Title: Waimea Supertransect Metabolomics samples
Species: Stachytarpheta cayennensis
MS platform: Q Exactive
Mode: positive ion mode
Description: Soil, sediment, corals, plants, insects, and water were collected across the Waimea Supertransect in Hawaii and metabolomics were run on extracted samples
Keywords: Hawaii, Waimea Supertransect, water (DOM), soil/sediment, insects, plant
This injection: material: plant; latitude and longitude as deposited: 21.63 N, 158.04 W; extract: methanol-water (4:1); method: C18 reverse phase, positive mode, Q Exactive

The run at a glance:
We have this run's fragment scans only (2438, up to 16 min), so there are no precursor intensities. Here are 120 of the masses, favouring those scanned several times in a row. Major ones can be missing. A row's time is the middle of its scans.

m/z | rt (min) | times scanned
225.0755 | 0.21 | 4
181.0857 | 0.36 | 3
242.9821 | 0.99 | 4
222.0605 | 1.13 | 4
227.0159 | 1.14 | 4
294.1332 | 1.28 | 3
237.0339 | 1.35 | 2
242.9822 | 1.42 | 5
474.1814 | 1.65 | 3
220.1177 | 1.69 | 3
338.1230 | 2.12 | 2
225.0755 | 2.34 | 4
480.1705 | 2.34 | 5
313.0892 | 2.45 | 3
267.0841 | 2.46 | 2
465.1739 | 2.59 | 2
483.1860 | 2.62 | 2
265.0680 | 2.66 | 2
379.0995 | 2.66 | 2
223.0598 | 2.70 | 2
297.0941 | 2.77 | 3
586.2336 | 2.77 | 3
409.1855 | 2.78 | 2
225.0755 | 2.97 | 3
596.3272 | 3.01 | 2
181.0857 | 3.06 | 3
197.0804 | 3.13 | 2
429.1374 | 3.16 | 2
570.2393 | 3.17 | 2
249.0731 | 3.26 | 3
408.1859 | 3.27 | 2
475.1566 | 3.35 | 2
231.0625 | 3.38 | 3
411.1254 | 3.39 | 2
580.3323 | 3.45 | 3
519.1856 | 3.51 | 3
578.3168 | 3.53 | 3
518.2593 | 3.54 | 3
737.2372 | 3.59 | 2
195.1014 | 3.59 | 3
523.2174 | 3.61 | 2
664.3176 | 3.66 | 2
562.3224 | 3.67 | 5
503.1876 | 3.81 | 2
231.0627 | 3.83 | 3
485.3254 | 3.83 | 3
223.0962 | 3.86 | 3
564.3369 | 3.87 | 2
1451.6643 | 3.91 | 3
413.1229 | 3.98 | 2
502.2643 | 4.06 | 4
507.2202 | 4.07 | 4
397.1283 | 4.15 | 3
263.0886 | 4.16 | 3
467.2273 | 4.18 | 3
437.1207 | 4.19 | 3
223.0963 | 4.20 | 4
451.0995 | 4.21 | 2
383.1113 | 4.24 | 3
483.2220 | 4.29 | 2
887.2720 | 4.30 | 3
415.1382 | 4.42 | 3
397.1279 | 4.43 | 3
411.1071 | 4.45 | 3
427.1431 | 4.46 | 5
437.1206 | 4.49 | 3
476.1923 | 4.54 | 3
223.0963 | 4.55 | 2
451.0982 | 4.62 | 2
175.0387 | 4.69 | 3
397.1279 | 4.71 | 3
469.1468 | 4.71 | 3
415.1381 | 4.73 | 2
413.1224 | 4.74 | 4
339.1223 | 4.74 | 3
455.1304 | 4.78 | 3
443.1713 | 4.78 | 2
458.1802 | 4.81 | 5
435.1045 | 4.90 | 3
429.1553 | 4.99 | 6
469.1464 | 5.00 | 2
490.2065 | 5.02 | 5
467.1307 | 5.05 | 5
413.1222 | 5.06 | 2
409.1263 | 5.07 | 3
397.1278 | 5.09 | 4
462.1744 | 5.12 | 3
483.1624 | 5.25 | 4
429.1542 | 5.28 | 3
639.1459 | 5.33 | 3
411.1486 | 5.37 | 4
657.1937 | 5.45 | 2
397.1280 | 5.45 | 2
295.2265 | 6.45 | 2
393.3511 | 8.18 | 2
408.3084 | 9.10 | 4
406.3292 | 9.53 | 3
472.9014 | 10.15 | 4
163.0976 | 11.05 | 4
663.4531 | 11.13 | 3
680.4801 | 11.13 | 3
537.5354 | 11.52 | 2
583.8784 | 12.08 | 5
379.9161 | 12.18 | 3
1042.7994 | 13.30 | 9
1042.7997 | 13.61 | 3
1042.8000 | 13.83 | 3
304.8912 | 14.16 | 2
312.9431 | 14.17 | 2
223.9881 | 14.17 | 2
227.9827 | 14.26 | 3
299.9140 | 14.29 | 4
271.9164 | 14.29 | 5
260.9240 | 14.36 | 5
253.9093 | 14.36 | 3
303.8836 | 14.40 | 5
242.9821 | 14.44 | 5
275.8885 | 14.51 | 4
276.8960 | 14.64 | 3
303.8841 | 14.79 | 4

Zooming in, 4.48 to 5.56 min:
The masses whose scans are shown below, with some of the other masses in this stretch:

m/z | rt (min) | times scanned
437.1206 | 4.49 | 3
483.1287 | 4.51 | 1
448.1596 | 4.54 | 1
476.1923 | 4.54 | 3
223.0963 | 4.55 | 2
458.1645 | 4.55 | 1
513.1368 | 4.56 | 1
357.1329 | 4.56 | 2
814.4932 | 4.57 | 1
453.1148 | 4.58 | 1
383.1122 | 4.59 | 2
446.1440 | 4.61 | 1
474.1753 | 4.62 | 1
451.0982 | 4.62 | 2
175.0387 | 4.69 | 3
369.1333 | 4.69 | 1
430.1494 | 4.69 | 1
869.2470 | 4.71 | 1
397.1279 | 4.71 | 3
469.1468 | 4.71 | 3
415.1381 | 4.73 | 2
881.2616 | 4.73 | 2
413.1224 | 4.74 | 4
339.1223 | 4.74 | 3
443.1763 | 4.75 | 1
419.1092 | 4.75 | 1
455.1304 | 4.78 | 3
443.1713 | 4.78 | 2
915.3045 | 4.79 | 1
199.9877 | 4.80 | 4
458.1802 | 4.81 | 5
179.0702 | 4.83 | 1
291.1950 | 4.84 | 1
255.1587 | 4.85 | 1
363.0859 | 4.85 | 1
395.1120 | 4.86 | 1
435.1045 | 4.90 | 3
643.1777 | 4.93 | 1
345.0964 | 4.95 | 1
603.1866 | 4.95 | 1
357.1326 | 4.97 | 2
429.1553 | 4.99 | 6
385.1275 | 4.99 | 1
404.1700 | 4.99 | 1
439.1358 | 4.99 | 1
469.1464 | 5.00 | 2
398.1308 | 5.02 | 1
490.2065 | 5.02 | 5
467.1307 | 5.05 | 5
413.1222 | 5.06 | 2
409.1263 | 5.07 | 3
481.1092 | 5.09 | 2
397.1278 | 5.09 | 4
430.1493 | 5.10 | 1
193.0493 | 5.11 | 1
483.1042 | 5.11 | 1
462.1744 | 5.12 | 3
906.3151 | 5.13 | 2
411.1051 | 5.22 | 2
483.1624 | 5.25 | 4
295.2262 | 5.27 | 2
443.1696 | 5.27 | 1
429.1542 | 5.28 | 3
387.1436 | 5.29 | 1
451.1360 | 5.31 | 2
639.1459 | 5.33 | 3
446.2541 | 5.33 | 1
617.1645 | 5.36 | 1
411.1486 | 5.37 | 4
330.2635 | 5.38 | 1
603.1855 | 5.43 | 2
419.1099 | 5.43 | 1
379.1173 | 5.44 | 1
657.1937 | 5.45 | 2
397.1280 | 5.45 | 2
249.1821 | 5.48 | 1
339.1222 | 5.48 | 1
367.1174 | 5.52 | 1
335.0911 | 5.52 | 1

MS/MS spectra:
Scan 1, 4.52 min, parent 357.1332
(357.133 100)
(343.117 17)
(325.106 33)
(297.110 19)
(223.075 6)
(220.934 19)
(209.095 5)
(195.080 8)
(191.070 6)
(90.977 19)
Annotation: Ion formula C20H21O6+; adduct and structure open.

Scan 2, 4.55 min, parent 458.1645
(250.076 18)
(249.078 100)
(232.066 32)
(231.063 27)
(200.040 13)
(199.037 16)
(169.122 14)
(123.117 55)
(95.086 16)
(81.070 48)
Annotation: Low-mass fragments fit 169.122 C10H17O2+, 123.117 C9H15+, 95.086 C7H11+, 81.070 C6H9+. Formula: undetermined. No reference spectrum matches.

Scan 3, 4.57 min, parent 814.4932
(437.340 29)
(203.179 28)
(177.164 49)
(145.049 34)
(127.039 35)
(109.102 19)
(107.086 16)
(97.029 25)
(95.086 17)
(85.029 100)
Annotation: Likely formula C42H68O14 ([M+NH4]+, ion C42H72NO14+). (p = 0.99).
Ranked candidates for C42H68O14 [M+NH4]+:
CC1(C)CCC2(C(=O)OC3OC(CO)C(OC4OC(CO)C(O)C(O)C4O)C(O)C3O)C(O)CC3(C)C(=CCC4C5(C)CCC(O)C(C)(C)C5CCC43C)C2C1: 0.06
CC1(C)CCC2(C(=O)O)CCC3(C)C(=CCC4C5(C)CCC(OC6OC(CO)C(O)C(O)C6OC6OC(CO)C(O)C(O)C6O)C(C)(CO)C5CCC43C)C2C1: 0.05
something else: 0.89
Peaks:
85.029: C4H5O2+
95.086: C7H11+
97.029: C5H5O2+
107.086: C8H11+
109.102: C8H13+
127.039: C6H7O3+
145.049: C6H9O4+
177.164: C13H21+
203.179: C15H23+

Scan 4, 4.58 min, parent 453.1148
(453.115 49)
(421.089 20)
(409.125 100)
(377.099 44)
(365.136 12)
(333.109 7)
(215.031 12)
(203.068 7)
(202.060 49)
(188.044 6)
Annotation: Likely formula C22H22O9 ([M+Na]+, ion C22H22NaO9+). (p = 0.96).
Peaks:
202.060: C10H11NaO3+•
203.068: C10H12NaO3+
215.031: C10H8NaO4+
333.109: C19H18NaO4+
365.136: C20H22NaO5+ (C2O4 lost)
377.099: C20H18NaO6+ (C2H4O3 lost)
409.125: C21H22NaO7+ (CO2 lost)
421.089: C21H18NaO8+ (CH4O lost)
453.115: C22H22NaO9+ (precursor)

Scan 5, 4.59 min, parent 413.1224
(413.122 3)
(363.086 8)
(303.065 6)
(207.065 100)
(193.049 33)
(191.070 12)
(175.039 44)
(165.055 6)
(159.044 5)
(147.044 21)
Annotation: Best ion formula, uncertain: C22H21O8+. (p = 0.59).
Peaks:
147.044: C9H7O2+
159.044: C10H7O2+
165.055: C9H9O3+
175.039: C10H7O3+
191.070: C11H11O3+
193.049: C10H9O4+
207.065: C11H11O4+
303.065: C19H11O4+
363.086: C21H15O6+
413.122: C22H21O8+ (precursor)

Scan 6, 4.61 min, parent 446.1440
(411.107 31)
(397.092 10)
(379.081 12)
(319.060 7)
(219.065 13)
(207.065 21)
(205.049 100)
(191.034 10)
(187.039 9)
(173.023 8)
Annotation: Likely formula C22H20O9 ([M+NH4]+, ion C22H24NO9+). (p = 0.98).
Peaks:
187.039: C11H7O3+
191.034: C10H7O4+
205.049: C11H9O4+
207.065: C11H11O4+
219.065: C12H11O4+
319.060: C19H11O5+
379.081: C21H15O7+
397.092: C21H17O8+
411.107: C22H19O8+ (H2O + NH3 lost)

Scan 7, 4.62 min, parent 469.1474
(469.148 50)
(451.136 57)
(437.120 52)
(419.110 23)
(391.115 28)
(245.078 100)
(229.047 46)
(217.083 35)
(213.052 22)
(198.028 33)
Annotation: Candidate ion formulas, none certain: C18H30O12P+, score 0.63; C23H26NaO9+, score 0.17. If right, neutral C18H29O12P, [M+H]+. If C18H30O12P+: fragments: 451.136 C18H28O11P+, 437.120 C17H26O11P+, 419.110 C17H24O10P+, 391.115 C16H24O9P+, 245.078 C7H18O7P+, 229.047 C6H14O7P+, 217.083 C6H18O6P+, 213.052 C6H14O6P+. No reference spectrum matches.

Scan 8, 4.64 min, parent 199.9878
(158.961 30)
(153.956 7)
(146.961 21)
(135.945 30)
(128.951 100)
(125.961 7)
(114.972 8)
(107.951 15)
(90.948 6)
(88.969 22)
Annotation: Reads as inorganic or metal-containing ion. (p = 0.80)

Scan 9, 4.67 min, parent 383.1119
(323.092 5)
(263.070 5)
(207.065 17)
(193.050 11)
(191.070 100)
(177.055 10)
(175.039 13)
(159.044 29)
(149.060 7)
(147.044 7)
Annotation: Ion formula C21H19O7+; adduct and structure open. (p = 1.00).
Peaks:
147.044: C9H7O2+
149.060: C9H9O2+
159.044: C10H7O2+
175.039: C10H7O3+
177.055: C10H9O3+
191.070: C11H11O3+
193.050: C10H9O4+
207.065: C11H11O4+
263.070: C17H11O3+
323.092: C19H15O5+ (C2H4O2 lost)

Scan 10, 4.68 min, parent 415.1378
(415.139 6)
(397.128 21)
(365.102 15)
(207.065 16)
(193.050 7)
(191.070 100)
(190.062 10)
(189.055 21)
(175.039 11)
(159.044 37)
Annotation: Ion formula C22H23O8+; adduct and structure open. (p = 1.00).
Peaks:
159.044: C10H7O2+
175.039: C10H7O3+
189.055: C11H9O3+
190.062: C11H10O3+•
191.070: C11H11O3+
193.050: C10H9O4+
207.065: C11H11O4+
365.102: C21H17O6+
397.128: C22H21O7+ (H2O lost)
415.139: C22H23O8+ (precursor)

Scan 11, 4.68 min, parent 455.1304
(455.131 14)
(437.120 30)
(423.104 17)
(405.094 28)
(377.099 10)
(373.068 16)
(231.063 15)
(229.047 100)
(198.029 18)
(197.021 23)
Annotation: Best ion formula, uncertain: C22H24NaO9+. (p = 0.66).
Peaks:
197.021: C10H6NaO3+
198.029: C10H7NaO3+•
229.047: C11H10NaO4+
231.063: C11H12NaO4+
377.099: C20H18NaO6+ (C2H6O3 lost)
437.120: C22H22NaO8+ (H2O lost)
455.131: C22H24NaO9+ (precursor)

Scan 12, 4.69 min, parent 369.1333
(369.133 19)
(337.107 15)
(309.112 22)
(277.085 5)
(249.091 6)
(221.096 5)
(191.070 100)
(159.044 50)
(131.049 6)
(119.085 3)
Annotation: Ion formula C21H21O6+; adduct and structure open. (p = 0.98).
Peaks:
131.049: C9H7O+
159.044: C10H7O2+
191.070: C11H11O3+
221.096: C16H13O+
249.091: C17H13O2+
277.085: C18H13O3+ (C3H8O3 lost)
309.112: C19H17O4+ (C2H4O2 lost)
337.107: C20H17O5+ (CH4O lost)
369.133: C21H21O6+ (precursor)

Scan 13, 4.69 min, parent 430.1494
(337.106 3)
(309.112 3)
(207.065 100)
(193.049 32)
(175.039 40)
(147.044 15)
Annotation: Ion formula C22H24NO8+; adduct and structure open. (p = 0.98).
Peaks:
147.044: C9H7O2+
175.039: C10H7O3+
193.049: C10H9O4+
207.065: C11H11O4+

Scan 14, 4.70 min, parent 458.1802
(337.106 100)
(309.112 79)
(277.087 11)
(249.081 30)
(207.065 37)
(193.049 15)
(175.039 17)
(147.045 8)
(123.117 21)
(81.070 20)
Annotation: Low-mass fragments fit 123.117 C9H15+, 81.070 C6H9+. Formula: undetermined. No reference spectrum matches.

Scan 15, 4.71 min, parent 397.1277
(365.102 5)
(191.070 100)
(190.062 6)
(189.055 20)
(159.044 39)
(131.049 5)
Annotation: Ion formula C22H21O7+; adduct and structure open. (p = 0.99).
Peaks:
131.049: C9H7O+
159.044: C10H7O2+
189.055: C11H9O3+
191.070: C11H11O3+
365.102: C21H17O6+ (CH4O lost)

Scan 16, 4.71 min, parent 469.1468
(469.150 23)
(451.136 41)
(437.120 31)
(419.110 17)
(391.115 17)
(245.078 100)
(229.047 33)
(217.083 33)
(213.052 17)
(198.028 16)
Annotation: Precursor loses H2O to 451.136. Candidate ion formulas, none certain: C23H26NaO9+, score 0.85. If right, neutral C23H26O9, [M+Na]+. If C23H26NaO9+: peaks explained: 451.136 C23H24NaO8+, 437.120 C22H22NaO8+, 391.115 C21H20NaO6+, 245.078 C12H14NaO4+, 229.047 C11H10NaO4+, 217.083 C11H14NaO3+, 213.052 C11H10NaO3+. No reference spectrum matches.

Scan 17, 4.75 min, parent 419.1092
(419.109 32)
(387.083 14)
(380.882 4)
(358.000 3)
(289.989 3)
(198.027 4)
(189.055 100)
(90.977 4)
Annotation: Likely formula C22H20O7 ([M+Na]+, ion C22H20NaO7+). (p = 0.88).
Peaks:
189.055: C11H9O3+
387.083: C21H16NaO6+ (CH4O lost)
419.109: C22H20NaO7+ (precursor)

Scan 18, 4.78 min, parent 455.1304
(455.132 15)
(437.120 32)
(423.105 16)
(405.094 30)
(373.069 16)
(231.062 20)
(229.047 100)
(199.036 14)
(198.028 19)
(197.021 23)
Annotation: Best ion formula, uncertain: C22H24NaO9+. (p = 0.66).
Peaks:
197.021: C10H6NaO3+
198.028: C10H7NaO3+•
229.047: C11H10NaO4+
231.062: C11H12NaO4+
423.105: C21H20NaO8+ (CH4O lost)
437.120: C22H22NaO8+ (H2O lost)
455.132: C22H24NaO9+ (precursor)

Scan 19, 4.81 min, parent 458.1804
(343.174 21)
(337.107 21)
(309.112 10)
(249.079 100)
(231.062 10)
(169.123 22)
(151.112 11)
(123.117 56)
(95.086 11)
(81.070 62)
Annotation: Best ion formula, uncertain: C24H28NO8+. This scan alone may not settle the call. (p = 0.87).
Peaks:
81.070: C6H9+
95.086: C7H11+
123.117: C9H15+
151.112: C10H15O+
169.123: C10H17O2+
249.079: C16H11NO2+•
309.112: C19H17O4+
337.107: C20H17O5+

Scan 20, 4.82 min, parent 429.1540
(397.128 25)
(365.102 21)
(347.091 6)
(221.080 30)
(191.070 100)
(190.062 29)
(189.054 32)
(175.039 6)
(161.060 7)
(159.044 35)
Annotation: Likely formula C23H24O8 ([M+H]+, ion C23H25O8+). (p = 0.88).
Ranked candidates for C23H24O8 [M+H]+:
COC(=O)C=Cc1ccc(OCOc2ccc(C=CC(=O)OC)cc2OC)c(OC)c1: 0.18
COC(=O)C=Cc1cc(OC)c2c(c1)C(C(=O)OC)C(c1ccc(OC)c(OC)c1)O2: 0.07
something else: 0.75
Peaks:
159.044: C10H7O2+
161.060: C10H9O2+
175.039: C10H7O3+
189.054: C11H9O3+
190.062: C11H10O3+•
191.070: C11H11O3+
221.080: C12H13O4+
347.091: C21H15O5+
365.102: C21H17O6+
397.128: C22H21O7+ (CH4O lost)

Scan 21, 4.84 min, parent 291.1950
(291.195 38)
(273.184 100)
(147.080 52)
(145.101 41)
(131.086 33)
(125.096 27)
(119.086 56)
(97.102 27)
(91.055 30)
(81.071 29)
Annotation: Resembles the [M+H-2H2O]+ spectrum of FA 18:2;O3 (m/z 293.2111); the precursor differs by -H2. (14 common, 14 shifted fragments) That gives C18H27O3+. The link is tentative.
Peaks:
81.071: C6H9+
91.055: C7H7+
97.102: C7H13+
119.086: C9H11+
125.096: C8H13O+
131.086: C10H11+
145.101: C11H13+
147.080: C10H11O+
273.184: C18H25O2+ (H2O lost)
291.195: C18H27O3+ (precursor)

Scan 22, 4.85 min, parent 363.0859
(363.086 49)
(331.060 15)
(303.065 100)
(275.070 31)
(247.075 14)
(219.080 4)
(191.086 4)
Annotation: Best ion formula, uncertain: C21H15O6+. (p = 0.81).
Peaks:
191.086: C15H11+
219.080: C16H11O+
247.075: C17H11O2+
275.070: C18H11O3+ (C3H4O3 lost)
303.065: C19H11O4+ (C2H4O2 lost)
331.060: C20H11O5+ (CH4O lost)
363.086: C21H15O6+ (precursor)

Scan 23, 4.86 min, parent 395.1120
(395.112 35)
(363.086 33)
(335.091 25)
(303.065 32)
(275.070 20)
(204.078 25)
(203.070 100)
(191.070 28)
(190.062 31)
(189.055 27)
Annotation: Ion formula C22H19O7+; adduct and structure open. (p = 0.94).
Peaks:
189.055: C11H9O3+
190.062: C11H10O3+•
191.070: C11H11O3+
203.070: C12H11O3+
204.078: C12H12O3+•
275.070: C18H11O3+
303.065: C19H11O4+ (C3H8O3 lost)
335.091: C20H15O5+ (C2H4O2 lost)
363.086: C21H15O6+ (CH4O lost)
395.112: C22H19O7+ (precursor)

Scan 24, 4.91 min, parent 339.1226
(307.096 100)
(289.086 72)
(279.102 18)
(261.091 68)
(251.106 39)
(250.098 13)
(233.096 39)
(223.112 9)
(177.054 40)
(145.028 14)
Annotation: Ion formula C20H19O5+; adduct and structure open. (p = 1.00).
Peaks:
145.028: C9H5O2+
177.054: C10H9O3+
223.112: C16H15O+
233.096: C17H13O+
250.098: C17H14O2+•
251.106: C17H15O2+ (C3H4O3 lost)
261.091: C18H13O2+ (C2H6O3 lost)
279.102: C18H15O3+ (C2H4O2 lost)
289.086: C19H13O3+
307.096: C19H15O4+ (CH4O lost)

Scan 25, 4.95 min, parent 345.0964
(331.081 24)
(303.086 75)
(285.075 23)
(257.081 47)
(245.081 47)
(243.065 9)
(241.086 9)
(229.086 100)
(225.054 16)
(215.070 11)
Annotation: Likely formula C18H16O7 ([M+H]+, ion C18H17O7+). (p = 0.90).
Ranked candidates for C18H16O7 [M+H]+:
Trypacidin, COC(=O)C1=CC(=O)C=C(OC)C12Oc1cc(C)cc(OC)c1C2=O: 0.10
COC(=O)C12Oc3cc(C)cc(O)c3C(=O)C1=CC=CC2OC(C)=O: 0.05
COC(=O)c1c(O)cc2c(c1C)Oc1cc(OC)cc(C)c1C(=O)O2 (in silico): 0.03
something else: 0.82
Peaks:
215.070: C13H11O3+
225.054: C14H9O3+
229.086: C14H13O3+
241.086: C15H13O3+
243.065: C14H11O4+
245.081: C14H13O4+
257.081: C15H13O4+ (C3H4O3 lost)
285.075: C16H13O5+ (C2H4O2 lost)
303.086: C16H15O6+ (C2H2O lost)
331.081: C17H15O7+ (CH2 lost)

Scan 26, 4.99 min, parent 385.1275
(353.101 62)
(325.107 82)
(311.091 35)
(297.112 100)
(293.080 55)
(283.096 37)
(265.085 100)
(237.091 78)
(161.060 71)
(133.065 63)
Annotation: Ion formula C21H21O7+; adduct and structure open. (p = 0.99).
Peaks:
133.065: C9H9O+
161.060: C10H9O2+
237.091: C16H13O2+
265.085: C17H13O3+
283.096: C17H15O4+
293.080: C18H13O4+ (C3H8O3 lost)
297.112: C18H17O4+ (C3H4O3 lost)
311.091: C18H15O5+ (C3H6O2 lost)
325.107: C19H17O5+ (C2H4O2 lost)
353.101: C20H17O6+ (CH4O lost)

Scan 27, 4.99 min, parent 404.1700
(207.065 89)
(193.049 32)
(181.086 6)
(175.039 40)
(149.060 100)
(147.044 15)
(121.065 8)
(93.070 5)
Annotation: Ion formula C21H26NO7+; adduct and structure open. (p = 0.99).
Peaks:
93.070: C7H9+
121.065: C8H9O+
147.044: C9H7O2+
149.060: C9H9O2+
175.039: C10H7O3+
181.086: C10H13O3+
193.049: C10H9O4+
207.065: C11H11O4+

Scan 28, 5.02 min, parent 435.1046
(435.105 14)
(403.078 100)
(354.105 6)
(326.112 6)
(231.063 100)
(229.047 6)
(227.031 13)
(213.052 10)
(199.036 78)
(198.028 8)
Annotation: Likely formula C22H20O8 ([M+Na]+, ion C22H20NaO8+). (p = 0.97).
Peaks:
199.036: C10H8NaO3+
213.052: C11H10NaO3+
227.031: C11H8NaO4+
229.047: C11H10NaO4+
231.063: C11H12NaO4+
403.078: C21H16NaO7+ (CH4O lost)
435.105: C22H20NaO8+ (precursor)

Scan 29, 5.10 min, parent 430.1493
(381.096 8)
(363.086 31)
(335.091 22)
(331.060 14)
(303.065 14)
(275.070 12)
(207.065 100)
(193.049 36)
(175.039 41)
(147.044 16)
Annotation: Ion formula C22H24NO8+; adduct and structure open. (p = 0.98).
Peaks:
147.044: C9H7O2+
175.039: C10H7O3+
193.049: C10H9O4+
207.065: C11H11O4+
303.065: C19H11O4+
331.060: C20H11O5+
335.091: C20H15O5+
363.086: C21H15O6+
381.096: C21H17O7+

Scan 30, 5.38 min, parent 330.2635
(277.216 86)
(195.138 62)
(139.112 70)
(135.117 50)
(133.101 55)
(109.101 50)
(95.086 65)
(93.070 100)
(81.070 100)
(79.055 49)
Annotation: Likely formula C18H32O4 ([M+NH4]+, ion C18H36NO4+). (p = 0.94).
Peaks:
79.055: C6H7+
81.070: C6H9+
93.070: C7H9+
95.086: C7H11+
109.101: C8H13+
133.101: C10H13+
135.117: C10H15+
139.112: C9H15O+
277.216: C18H29O2+ (2 H2O + NH3 lost)

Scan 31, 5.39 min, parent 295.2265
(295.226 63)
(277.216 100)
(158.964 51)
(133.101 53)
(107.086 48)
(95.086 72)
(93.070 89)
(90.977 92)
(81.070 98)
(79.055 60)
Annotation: Ion formula C18H31O3+; adduct and structure open. (p = 1.00).
Peaks:
79.055: C6H7+
81.070: C6H9+
93.070: C7H9+
95.086: C7H11+
107.086: C8H11+
133.101: C10H13+
277.216: C18H29O2+ (H2O lost)
295.226: C18H31O3+ (precursor)

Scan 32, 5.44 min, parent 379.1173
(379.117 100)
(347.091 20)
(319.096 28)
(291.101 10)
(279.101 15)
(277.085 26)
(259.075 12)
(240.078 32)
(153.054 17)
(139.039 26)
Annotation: Ion formula C22H19O6+; adduct and structure open. (p = 0.92).
Peaks:
139.039: C7H7O3+
153.054: C8H9O3+
240.078: C15H12O3+•
259.075: C18H11O2+
277.085: C18H13O3+
279.101: C18H15O3+
291.101: C19H15O3+ (C3H4O3 lost)
319.096: C20H15O4+ (C2H4O2 lost)
347.091: C21H15O5+ (CH4O lost)
379.117: C22H19O6+ (precursor)

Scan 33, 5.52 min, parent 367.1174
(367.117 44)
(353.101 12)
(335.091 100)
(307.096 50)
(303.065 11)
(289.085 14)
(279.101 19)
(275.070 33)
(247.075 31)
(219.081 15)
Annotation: Ion formula C21H19O6+; adduct and structure open. (p = 1.00).
Peaks:
219.081: C16H11O+
247.075: C17H11O2+
275.070: C18H11O3+ (C3H8O3 lost)
279.101: C18H15O3+ (C3H4O3 lost)
303.065: C19H11O4+
307.096: C19H15O4+ (C2H4O2 lost)
335.091: C20H15O5+ (CH4O lost)
353.101: C20H17O6+ (CH2 lost)
367.117: C21H19O6+ (precursor)

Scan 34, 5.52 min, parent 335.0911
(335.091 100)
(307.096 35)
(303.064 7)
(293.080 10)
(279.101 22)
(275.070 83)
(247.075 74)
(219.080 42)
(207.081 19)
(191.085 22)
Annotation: Ion formula C20H15O5+; adduct and structure open. (p = 1.00).
Peaks:
191.085: C15H11+
207.081: C15H11O+
219.080: C16H11O+
247.075: C17H11O2+ (C3H4O3 lost)
275.070: C18H11O3+ (C2H4O2 lost)
279.101: C18H15O3+ (C2O2 lost)
293.080: C18H13O4+ (C2H2O lost)
307.096: C19H15O4+ (CO lost)
335.091: C20H15O5+ (precursor)

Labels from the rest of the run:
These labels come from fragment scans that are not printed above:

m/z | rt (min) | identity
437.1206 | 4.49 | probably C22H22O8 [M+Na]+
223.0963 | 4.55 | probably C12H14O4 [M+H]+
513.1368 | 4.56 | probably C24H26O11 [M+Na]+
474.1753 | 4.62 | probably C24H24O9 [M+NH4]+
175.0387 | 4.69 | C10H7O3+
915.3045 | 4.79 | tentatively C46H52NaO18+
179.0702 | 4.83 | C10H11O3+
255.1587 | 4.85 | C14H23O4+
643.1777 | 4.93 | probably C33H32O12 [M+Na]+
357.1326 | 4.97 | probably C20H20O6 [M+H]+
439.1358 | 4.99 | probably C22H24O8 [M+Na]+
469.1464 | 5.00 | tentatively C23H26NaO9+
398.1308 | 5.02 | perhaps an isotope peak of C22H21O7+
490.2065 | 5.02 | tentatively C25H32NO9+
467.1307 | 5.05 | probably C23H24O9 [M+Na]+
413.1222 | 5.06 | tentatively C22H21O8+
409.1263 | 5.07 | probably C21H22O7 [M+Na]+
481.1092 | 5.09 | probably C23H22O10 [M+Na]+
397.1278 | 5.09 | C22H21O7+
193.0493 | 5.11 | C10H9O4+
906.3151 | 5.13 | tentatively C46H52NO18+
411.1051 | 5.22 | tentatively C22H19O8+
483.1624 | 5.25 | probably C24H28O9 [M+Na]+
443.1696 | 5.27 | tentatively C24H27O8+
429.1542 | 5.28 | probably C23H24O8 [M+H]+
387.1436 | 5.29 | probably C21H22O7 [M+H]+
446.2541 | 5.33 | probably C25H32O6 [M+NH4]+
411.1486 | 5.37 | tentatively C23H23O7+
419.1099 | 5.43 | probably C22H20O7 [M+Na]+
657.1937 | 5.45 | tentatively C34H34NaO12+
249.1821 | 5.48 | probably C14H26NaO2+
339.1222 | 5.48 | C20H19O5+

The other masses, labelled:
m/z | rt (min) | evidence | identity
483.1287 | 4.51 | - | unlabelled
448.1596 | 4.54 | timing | probably [M+NH4]+ of the molecule that gives 453.1148 (C22H22O9)
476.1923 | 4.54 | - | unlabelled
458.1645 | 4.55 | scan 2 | unlabelled
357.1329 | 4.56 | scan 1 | probably C20H21O6+
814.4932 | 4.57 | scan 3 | probably C42H68O14 [M+NH4]+
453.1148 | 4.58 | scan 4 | probably C22H22O9 [M+Na]+
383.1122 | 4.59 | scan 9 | C21H19O7+
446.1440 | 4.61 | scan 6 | probably C22H20O9 [M+NH4]+
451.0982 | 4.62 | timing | probably [M+Na]+ of the molecule that gives 446.1440 (C22H20O9)
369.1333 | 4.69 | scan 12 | C21H21O6+
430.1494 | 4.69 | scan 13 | C22H24NO8+
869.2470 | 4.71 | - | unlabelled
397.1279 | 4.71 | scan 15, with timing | probably [M+H]+ of the molecule that gives 419.1092 (C22H20O7)
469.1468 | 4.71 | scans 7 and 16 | unlabelled
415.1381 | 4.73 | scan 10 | C22H23O8+
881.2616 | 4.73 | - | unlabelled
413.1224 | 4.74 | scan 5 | tentatively C22H21O8+
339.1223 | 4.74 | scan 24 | C20H19O5+
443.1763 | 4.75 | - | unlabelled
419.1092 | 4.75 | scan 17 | probably C22H20O7 [M+Na]+
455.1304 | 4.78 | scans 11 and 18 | tentatively C22H24NaO9+
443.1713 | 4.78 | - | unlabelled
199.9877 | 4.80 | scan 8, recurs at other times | probably an inorganic or metal-containing ion (perhaps background, or a peak's tail)
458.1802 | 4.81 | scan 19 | tentatively C24H28NO8+
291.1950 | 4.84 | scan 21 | C18H27O3+
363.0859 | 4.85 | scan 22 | tentatively C21H15O6+
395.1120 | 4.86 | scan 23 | C22H19O7+
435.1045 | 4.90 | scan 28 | probably C22H20O8 [M+Na]+
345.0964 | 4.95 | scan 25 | probably C18H16O7 [M+H]+
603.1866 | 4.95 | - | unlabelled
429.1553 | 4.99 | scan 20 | probably C23H24O8 [M+H]+
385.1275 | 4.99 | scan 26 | C21H21O7+
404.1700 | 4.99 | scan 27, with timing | probably [M+NH4]+ of the molecule that gives 409.1263 (C21H22O7)
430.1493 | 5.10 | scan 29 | C22H24NO8+
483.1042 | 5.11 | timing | probably [M+K]+ of the molecule that gives 467.1307 (C23H24O9)
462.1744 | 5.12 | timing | probably [M+NH4]+ of the molecule that gives 467.1307 (C23H24O9)
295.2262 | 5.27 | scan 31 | C18H31O3+
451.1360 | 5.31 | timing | probably [M+Na]+ of the molecule that gives 429.1542 (C23H24O8)
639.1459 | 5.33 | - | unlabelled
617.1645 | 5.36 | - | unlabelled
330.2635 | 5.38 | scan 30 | probably C18H32O4 [M+NH4]+
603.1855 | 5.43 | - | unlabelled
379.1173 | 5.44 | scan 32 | C22H19O6+
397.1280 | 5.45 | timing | probably [M+H]+ of the molecule that gives 419.1099 (C22H20O7)
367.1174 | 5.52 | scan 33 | C21H19O6+
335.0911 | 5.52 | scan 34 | C20H15O5+

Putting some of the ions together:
- At 4.58 min, 2 masses probably come from one molecule, C22H22O9: 453.1148 [M+Na]+ and 448.1596 [M+NH4]+.
- At 4.61 min, 2 masses probably come from one molecule, C22H20O9: 446.1440 [M+NH4]+ and 451.0982 [M+Na]+.
- At 4.75 min, 2 masses probably come from one molecule, C22H20O7: 419.1092 [M+Na]+ and 397.1279 [M+H]+.
- At 5.05 min, 3 masses probably come from one molecule, C23H24O9: 467.1307 [M+Na]+, 462.1744 [M+NH4]+ and 483.1042 [M+K]+.
- At 5.07 min, 2 masses probably come from one molecule, C21H22O7: 409.1263 [M+Na]+ and 404.1700 [M+NH4]+.
- At 5.28 min, 2 masses probably come from one molecule, C23H24O8: 429.1542 [M+H]+ and 451.1360 [M+Na]+.
- At 5.43 min, 2 masses probably come from one molecule, C22H20O7: 419.1099 [M+Na]+ and 397.1280 [M+H]+.